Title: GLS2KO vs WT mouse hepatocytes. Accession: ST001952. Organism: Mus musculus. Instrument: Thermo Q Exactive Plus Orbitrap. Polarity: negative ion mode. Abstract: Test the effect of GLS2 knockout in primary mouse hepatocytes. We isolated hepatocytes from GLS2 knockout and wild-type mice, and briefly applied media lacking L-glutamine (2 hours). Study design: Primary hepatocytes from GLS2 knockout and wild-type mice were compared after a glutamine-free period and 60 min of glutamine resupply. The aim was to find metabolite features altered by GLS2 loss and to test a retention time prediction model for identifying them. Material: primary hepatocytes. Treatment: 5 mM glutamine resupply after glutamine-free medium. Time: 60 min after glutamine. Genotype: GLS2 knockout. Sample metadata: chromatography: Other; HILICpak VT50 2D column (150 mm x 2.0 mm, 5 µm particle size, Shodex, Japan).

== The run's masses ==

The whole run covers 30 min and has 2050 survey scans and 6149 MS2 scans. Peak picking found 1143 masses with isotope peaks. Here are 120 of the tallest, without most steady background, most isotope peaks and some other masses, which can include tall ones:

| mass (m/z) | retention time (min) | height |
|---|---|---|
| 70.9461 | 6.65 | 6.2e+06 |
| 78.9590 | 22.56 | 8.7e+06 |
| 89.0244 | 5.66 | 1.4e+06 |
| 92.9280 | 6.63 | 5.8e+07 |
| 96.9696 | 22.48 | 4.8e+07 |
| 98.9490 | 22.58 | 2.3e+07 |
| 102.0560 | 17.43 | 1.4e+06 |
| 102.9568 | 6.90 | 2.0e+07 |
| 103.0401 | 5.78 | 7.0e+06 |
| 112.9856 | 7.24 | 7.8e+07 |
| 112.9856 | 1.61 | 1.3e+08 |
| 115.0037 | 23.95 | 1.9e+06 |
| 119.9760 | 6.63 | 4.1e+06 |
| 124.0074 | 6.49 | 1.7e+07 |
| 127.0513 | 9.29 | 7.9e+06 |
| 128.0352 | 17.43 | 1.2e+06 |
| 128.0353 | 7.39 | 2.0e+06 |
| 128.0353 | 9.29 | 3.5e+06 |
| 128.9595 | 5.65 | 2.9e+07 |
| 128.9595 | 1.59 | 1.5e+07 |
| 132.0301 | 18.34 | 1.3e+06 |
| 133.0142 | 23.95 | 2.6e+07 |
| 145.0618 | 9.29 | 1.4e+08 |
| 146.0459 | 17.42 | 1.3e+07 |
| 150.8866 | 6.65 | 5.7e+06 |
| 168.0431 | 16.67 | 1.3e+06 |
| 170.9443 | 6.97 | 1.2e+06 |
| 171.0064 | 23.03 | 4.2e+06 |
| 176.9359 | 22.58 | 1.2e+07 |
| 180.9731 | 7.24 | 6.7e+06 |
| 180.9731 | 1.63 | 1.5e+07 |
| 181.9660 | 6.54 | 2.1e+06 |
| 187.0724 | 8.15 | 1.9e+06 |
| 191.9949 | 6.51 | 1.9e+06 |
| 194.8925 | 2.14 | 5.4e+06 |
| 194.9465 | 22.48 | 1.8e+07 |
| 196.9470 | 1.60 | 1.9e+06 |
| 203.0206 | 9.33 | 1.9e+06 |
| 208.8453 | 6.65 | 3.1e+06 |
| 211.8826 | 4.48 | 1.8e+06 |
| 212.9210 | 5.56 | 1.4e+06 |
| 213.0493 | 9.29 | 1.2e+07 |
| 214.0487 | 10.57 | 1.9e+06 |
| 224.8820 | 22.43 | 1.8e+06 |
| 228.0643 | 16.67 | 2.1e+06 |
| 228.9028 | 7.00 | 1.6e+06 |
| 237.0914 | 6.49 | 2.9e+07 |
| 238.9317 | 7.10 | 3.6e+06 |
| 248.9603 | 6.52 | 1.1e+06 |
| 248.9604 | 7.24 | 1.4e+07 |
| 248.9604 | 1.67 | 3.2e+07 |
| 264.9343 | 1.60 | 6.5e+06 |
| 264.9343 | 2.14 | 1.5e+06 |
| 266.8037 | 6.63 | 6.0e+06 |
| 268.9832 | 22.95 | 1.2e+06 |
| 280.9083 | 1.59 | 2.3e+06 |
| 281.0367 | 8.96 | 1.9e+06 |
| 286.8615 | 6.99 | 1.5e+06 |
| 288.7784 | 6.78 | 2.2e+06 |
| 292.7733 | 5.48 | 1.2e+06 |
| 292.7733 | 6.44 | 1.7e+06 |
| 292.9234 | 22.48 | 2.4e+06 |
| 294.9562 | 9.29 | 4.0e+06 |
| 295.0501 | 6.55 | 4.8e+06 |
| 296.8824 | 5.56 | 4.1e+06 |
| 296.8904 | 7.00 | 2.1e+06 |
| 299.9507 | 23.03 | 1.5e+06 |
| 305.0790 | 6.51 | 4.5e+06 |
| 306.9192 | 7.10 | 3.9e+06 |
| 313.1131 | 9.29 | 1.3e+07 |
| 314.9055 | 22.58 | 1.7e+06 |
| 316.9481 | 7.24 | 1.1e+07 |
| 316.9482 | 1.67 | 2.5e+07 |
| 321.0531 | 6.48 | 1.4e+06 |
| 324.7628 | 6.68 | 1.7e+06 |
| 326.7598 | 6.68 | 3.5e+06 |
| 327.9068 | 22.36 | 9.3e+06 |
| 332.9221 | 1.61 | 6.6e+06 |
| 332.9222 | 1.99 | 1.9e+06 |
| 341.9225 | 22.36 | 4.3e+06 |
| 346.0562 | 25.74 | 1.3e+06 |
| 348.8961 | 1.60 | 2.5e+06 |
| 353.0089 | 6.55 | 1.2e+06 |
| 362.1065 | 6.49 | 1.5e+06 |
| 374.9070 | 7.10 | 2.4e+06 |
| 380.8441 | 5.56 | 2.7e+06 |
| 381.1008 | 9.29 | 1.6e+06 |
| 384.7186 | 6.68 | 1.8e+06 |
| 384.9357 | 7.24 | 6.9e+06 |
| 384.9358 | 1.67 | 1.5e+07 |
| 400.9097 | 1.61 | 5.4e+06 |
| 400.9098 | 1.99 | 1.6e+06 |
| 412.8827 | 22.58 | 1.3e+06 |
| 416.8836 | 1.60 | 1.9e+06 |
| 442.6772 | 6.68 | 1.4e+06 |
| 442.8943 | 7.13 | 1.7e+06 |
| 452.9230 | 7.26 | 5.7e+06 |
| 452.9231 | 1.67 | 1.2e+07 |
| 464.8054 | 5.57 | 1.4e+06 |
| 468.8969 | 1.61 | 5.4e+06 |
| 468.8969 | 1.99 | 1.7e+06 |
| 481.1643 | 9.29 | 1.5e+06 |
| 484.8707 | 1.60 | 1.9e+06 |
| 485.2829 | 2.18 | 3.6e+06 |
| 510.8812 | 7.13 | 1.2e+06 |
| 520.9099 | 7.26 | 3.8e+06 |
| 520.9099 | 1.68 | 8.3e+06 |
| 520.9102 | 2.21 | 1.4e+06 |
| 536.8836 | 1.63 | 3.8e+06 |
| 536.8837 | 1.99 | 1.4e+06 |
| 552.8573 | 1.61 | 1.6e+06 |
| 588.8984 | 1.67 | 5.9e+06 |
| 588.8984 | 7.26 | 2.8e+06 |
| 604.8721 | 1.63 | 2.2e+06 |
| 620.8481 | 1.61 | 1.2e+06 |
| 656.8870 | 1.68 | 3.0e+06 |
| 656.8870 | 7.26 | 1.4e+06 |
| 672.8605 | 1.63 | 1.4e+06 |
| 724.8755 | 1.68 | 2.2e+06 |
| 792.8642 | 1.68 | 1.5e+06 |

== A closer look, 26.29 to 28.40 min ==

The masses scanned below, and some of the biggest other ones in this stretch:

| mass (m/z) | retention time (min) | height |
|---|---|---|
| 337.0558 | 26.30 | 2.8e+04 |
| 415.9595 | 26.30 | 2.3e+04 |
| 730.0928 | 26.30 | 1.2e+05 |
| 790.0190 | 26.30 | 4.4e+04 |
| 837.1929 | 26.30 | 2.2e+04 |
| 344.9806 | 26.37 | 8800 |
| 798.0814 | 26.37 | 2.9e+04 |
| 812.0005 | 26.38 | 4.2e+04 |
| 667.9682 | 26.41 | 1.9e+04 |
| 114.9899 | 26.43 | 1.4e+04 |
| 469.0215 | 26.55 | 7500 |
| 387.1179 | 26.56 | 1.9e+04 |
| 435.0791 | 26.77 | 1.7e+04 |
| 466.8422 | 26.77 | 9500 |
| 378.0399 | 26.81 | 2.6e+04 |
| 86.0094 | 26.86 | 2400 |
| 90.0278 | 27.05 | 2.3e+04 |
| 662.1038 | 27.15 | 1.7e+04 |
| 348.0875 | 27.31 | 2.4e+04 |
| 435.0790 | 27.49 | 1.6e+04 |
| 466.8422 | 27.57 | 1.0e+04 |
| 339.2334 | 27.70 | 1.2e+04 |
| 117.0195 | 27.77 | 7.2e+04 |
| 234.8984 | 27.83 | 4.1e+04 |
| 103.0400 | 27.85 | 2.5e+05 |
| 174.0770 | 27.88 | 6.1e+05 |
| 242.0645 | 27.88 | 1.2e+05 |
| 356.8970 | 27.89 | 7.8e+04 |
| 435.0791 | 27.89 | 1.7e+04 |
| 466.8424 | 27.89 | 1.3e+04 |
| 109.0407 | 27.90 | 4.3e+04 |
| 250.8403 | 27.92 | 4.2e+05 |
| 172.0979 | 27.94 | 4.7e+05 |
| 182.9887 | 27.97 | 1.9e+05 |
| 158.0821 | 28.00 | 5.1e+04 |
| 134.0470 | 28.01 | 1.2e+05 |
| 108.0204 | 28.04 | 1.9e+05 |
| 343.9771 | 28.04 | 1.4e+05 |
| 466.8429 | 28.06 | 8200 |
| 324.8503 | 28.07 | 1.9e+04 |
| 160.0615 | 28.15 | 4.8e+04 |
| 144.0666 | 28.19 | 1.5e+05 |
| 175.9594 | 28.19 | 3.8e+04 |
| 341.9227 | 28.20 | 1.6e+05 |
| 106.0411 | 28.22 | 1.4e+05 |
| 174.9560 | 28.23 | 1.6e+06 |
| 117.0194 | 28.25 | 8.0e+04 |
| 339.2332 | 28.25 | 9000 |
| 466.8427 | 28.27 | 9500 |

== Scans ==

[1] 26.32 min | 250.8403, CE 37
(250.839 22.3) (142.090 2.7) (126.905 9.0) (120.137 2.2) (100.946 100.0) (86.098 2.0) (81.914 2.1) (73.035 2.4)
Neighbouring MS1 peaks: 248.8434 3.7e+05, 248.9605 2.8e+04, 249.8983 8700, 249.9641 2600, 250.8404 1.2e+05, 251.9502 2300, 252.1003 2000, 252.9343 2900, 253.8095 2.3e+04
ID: Reads as inorganic or metal-containing ion.

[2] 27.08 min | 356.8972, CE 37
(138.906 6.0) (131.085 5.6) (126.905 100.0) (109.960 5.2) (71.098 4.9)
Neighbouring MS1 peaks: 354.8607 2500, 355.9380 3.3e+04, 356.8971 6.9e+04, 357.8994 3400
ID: Reads as inorganic or metal-containing ion.

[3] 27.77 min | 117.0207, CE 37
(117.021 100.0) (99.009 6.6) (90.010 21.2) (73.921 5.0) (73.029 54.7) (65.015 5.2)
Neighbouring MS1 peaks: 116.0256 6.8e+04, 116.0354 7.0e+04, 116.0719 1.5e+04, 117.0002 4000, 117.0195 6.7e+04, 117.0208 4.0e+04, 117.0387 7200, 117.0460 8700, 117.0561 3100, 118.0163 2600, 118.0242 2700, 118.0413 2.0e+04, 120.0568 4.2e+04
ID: Losses from the precursor: HCN to 90.010.

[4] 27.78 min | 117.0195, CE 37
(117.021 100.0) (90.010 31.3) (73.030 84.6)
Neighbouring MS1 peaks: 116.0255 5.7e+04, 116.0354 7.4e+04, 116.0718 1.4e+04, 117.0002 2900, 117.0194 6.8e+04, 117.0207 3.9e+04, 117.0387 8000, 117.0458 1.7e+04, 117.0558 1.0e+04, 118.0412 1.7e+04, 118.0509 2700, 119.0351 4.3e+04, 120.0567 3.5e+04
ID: Ion formula C4H5O4-; adduct and structure open.
Fragment ions: m/z 73.030 C3H5O2-; m/z 117.021 C4H5O4- precursor

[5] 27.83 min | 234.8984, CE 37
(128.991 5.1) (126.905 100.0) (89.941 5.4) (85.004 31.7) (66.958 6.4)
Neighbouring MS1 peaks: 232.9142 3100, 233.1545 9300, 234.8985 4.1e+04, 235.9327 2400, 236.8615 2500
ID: Reads as inorganic or metal-containing ion.

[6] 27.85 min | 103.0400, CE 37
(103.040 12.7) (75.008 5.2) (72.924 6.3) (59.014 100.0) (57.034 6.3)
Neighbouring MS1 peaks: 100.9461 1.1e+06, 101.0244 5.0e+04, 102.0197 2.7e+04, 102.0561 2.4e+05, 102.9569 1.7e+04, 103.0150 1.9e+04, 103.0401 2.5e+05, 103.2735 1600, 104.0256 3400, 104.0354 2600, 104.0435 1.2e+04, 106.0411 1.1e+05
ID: Ion formula C4H7O3-; adduct and structure open.
Fragment ions: m/z 57.034 C3H5O-; m/z 59.014 C2H3O2-; m/z 75.008 C2H3O3-; m/z 103.040 C4H7O3- precursor

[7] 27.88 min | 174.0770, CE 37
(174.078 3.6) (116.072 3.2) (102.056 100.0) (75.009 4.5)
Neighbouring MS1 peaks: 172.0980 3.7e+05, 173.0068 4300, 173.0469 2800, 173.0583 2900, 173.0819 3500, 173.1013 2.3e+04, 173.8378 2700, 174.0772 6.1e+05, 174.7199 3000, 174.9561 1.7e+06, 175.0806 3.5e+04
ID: C7H12NO4-; most likely C7H13NO4 as [M-H]-. No structure assigned.
Fragment ions: m/z 75.009 C2H3O3-; m/z 102.056 C4H8NO2-; m/z 174.078 C7H12NO4- precursor

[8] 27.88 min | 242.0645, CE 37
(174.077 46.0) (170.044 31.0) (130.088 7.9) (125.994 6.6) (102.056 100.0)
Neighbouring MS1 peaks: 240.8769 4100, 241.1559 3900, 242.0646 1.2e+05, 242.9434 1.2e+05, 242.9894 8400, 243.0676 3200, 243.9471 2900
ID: C8H13NNaO6-; most likely C7H13NO4 as [M-H+HCOONa]-. No structure assigned. Another ion of the same compound would help confirm this.
Fragment ions: m/z 102.056 C4H8NO2-; m/z 130.088 C6H12NO2-; m/z 170.044 C5H9NNaO4-; m/z 174.077 C7H12NO4-

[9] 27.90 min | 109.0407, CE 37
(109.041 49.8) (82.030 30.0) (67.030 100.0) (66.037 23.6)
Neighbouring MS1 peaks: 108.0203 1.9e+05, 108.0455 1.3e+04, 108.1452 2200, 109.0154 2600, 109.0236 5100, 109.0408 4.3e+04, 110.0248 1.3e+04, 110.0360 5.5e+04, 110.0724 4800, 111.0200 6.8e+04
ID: C5H5N2O-; most likely C5H6N2O as [M-H]-. No structure assigned.
Fragment ions: m/z 67.030 C3H3N2-; m/z 82.030 C4H4NO-; m/z 109.041 C5H5N2O- precursor

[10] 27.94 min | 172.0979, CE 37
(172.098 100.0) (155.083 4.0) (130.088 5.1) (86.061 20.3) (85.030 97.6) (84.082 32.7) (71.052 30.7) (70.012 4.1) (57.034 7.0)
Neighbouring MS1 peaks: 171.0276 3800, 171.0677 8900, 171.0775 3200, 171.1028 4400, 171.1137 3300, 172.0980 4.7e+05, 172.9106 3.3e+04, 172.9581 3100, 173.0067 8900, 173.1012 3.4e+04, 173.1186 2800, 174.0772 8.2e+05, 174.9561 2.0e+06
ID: Ion formula C8H14NO3-; adduct and structure open.
Fragment ions: m/z 57.034 C3H5O-; m/z 84.082 C5H10N-; m/z 85.030 C4H5O2-; m/z 86.061 C4H8NO-; m/z 130.088 C6H12NO2-; m/z 172.098 C8H14NO3- precursor

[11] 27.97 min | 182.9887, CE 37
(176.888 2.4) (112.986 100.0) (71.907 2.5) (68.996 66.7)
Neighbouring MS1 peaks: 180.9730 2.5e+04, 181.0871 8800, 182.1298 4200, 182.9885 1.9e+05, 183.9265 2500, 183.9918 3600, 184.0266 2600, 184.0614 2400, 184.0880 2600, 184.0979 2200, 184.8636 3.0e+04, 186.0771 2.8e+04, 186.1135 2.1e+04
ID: Tentative composition C3HF6O2-.
Fragment ions: m/z 68.996 CF3-; m/z 112.986 C2F3O2-

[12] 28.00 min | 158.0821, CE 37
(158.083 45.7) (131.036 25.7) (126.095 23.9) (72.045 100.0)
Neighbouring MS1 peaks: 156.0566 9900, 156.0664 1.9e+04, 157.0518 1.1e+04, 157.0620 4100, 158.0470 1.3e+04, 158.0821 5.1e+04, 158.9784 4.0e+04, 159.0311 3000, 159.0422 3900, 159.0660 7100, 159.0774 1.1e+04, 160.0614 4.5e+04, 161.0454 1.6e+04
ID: C7H12NO3-; most likely C7H13NO3 as [M-H]-. No structure assigned.
Fragment ions: m/z 72.045 C3H6NO-; m/z 158.083 C7H12NO3- precursor

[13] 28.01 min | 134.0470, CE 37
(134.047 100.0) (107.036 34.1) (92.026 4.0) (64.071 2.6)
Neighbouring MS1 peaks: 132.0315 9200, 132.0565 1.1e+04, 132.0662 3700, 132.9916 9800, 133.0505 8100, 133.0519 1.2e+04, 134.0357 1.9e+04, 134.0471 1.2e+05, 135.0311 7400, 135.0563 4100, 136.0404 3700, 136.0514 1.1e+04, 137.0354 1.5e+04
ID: Ion formula C5H4N5-; adduct and structure open.
Fragment ions: m/z 92.026 C4H2N3-; m/z 107.036 C4H3N4-; m/z 134.047 C5H4N5- precursor

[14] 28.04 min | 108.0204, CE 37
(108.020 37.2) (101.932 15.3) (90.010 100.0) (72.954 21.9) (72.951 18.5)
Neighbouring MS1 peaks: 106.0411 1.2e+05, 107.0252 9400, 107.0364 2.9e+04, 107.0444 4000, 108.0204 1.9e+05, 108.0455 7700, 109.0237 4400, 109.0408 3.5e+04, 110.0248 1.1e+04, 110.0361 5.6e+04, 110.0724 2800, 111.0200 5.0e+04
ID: C4H2N3O-; most likely C4H3N3O as [M-H]-. No structure assigned.
Fragment ions: m/z 90.010 C4N3-; m/z 108.020 C4H2N3O- precursor

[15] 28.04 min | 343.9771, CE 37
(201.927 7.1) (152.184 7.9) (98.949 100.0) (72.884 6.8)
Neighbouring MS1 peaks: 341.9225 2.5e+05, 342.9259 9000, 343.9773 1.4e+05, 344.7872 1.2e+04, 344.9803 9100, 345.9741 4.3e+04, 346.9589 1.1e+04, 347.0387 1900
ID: Reads as inorganic or metal-containing ion.

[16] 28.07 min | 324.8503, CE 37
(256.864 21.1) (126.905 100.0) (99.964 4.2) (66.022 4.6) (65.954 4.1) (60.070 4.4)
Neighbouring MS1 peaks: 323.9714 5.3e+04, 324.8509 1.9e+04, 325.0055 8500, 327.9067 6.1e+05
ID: Reads as inorganic or metal-containing ion.

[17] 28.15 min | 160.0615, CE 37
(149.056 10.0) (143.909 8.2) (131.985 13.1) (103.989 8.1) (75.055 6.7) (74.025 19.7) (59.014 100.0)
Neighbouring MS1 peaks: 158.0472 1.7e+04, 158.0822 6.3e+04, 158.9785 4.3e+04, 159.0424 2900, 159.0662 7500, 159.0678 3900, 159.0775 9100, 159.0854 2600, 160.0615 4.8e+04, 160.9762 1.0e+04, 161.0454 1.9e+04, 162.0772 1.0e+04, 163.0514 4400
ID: Ion formula C6H10NO4-; adduct and structure open.
Fragment ions: m/z 59.014 C2H3O2-; m/z 74.025 C2H4NO2-

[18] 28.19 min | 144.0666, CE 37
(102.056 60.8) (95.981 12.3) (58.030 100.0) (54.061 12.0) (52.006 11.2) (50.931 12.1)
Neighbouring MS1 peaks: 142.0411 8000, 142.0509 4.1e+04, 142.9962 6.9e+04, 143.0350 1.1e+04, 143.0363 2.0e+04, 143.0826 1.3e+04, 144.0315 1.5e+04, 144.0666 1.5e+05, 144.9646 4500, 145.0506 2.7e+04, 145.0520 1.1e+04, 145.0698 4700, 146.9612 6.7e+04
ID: C6H10NO3-; most likely C6H11NO3 as [M-H]-. No structure assigned.
Fragment ions: m/z 58.030 C2H4NO-; m/z 102.056 C4H8NO2-
Chance of each structure for C6H11NO3 [M-H]-: 0.12 2-acetamidobutanoic acid, CCC(NC(C)=O)C(=O)O; 0.10 4-acetamidobutanoate, CC(=O)NCCCC(=O)O; 0.78 none of these

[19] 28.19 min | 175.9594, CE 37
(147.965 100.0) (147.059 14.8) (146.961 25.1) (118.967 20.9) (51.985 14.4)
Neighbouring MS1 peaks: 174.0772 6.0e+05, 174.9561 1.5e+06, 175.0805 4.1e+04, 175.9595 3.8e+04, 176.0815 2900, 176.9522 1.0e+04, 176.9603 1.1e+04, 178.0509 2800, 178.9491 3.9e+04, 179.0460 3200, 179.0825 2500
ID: Reads as inorganic or metal-containing ion.

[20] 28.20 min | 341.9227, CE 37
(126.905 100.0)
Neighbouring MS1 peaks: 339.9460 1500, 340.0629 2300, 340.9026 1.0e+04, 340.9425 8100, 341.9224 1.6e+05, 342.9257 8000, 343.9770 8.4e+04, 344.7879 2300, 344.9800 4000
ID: Reads as inorganic or metal-containing ion.

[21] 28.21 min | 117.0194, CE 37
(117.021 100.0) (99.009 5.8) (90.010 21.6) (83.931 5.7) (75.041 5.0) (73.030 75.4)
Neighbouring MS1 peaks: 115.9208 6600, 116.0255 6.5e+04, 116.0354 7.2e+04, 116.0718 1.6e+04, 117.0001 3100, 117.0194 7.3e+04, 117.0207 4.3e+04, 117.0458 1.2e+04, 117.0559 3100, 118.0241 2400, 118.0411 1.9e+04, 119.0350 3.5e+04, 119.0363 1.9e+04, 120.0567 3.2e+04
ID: C4H5O4-; most likely C4H6O4 as [M-H]-. No structure assigned.
Fragment ions: m/z 73.030 C3H5O2-; m/z 99.009 C4H3O3-; m/z 117.021 C4H5O4- precursor
Chance of each structure for C4H6O4 [M-H]-: 0.30 Succinic acid, O=C(O)CCC(=O)O; 0.04 Methylmalonic acid, CC(C(=O)O)C(=O)O; 0.66 none of these

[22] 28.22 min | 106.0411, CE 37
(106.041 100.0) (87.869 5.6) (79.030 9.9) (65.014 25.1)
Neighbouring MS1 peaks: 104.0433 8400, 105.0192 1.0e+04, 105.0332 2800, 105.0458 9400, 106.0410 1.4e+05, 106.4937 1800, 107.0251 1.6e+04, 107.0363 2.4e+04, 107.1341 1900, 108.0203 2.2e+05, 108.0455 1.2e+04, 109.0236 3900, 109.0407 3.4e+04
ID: C5H4N3-; most likely C5H5N3 as [M-H]-. No structure assigned.
Fragment ions: m/z 65.014 C3HN2-; m/z 79.030 C4H3N2-; m/z 106.041 C5H4N3- precursor
Chance of each structure for C5H5N3 [M-H]-: 0.07 5H-imidazo[1,2-b]pyrazole, c1cn2[nH]ccc2n1; 0.04 5-methyl-1H-pyrazole-3-carbonitrile, Cc1cc(C#N)n[nH]1; 0.89 none of these

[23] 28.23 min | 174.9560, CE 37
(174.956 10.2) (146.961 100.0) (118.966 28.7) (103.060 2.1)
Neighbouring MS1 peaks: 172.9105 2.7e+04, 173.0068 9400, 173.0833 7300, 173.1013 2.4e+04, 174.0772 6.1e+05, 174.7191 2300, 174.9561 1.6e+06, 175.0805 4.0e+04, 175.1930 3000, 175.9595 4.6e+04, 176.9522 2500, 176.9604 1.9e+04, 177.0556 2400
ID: Reads as inorganic or metal-containing ion.

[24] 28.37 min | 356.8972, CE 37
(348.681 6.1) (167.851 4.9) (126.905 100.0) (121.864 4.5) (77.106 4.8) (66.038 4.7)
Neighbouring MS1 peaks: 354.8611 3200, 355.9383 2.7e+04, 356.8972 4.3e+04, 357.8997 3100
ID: Reads as inorganic or metal-containing ion.

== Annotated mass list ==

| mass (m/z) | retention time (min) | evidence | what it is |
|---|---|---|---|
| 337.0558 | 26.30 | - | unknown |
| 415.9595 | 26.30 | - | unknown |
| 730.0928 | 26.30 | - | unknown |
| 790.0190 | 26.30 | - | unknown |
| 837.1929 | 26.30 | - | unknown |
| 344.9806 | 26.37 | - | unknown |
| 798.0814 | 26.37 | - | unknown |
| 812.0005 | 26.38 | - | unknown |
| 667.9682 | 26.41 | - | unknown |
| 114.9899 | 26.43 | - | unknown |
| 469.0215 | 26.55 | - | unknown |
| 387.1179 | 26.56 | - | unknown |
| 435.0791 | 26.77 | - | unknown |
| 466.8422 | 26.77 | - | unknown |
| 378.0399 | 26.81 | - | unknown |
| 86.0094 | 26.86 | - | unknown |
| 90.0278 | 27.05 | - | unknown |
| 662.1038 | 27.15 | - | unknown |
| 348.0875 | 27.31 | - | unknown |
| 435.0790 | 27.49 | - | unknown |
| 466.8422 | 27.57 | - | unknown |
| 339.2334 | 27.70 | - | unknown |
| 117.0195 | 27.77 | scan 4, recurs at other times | C4H5O4- (perhaps background, or a peak's tail) |
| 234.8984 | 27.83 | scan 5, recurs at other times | probably an inorganic or metal-containing ion (perhaps background, or a peak's tail) |
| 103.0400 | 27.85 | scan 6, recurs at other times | C4H7O3- (perhaps background, or a peak's tail) |
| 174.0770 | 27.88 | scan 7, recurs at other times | probably C7H13NO4 [M-H]- (perhaps background, or a peak's tail) |
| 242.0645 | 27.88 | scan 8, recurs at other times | probably C7H13NO4 [M-H+HCOONa]- (perhaps background, or a peak's tail) |
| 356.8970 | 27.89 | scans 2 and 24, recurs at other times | probably an inorganic or metal-containing ion (perhaps background, or a peak's tail) |
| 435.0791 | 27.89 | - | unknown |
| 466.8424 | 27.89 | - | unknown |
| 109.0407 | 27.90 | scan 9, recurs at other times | probably C5H6N2O [M-H]- (perhaps background, or a peak's tail) |
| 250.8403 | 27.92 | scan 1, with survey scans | probably an isotope peak of 248.8433 |
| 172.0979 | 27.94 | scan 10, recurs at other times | C8H14NO3- (perhaps background, or a peak's tail) |
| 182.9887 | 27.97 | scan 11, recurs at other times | tentatively C3HF6O2- (perhaps background, or a peak's tail) |
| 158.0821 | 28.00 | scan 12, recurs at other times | probably C7H13NO3 [M-H]- (perhaps background, or a peak's tail) |
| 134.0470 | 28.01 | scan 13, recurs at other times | C5H4N5- (perhaps background, or a peak's tail) |
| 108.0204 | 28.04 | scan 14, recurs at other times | probably C4H3N3O [M-H]- (perhaps background, or a peak's tail) |
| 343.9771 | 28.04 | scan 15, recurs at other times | probably an inorganic or metal-containing ion (perhaps background, or a peak's tail) |
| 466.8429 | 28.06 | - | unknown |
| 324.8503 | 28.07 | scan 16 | probably an inorganic or metal-containing ion |
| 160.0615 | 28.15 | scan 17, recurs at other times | C6H10NO4- (perhaps background, or a peak's tail) |
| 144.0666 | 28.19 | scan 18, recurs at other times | probably C6H11NO3 [M-H]- (perhaps background, or a peak's tail) |
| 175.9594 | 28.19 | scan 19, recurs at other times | probably an inorganic or metal-containing ion (perhaps background, or a peak's tail) |
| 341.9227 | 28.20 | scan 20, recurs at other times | probably an inorganic or metal-containing ion (perhaps background, or a peak's tail) |
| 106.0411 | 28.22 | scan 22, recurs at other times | probably C5H5N3 [M-H]- (perhaps background, or a peak's tail) |
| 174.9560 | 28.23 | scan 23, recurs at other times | probably an inorganic or metal-containing ion (perhaps background, or a peak's tail) |
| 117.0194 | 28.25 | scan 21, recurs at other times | probably C4H6O4 [M-H]- (perhaps background, or a peak's tail) |
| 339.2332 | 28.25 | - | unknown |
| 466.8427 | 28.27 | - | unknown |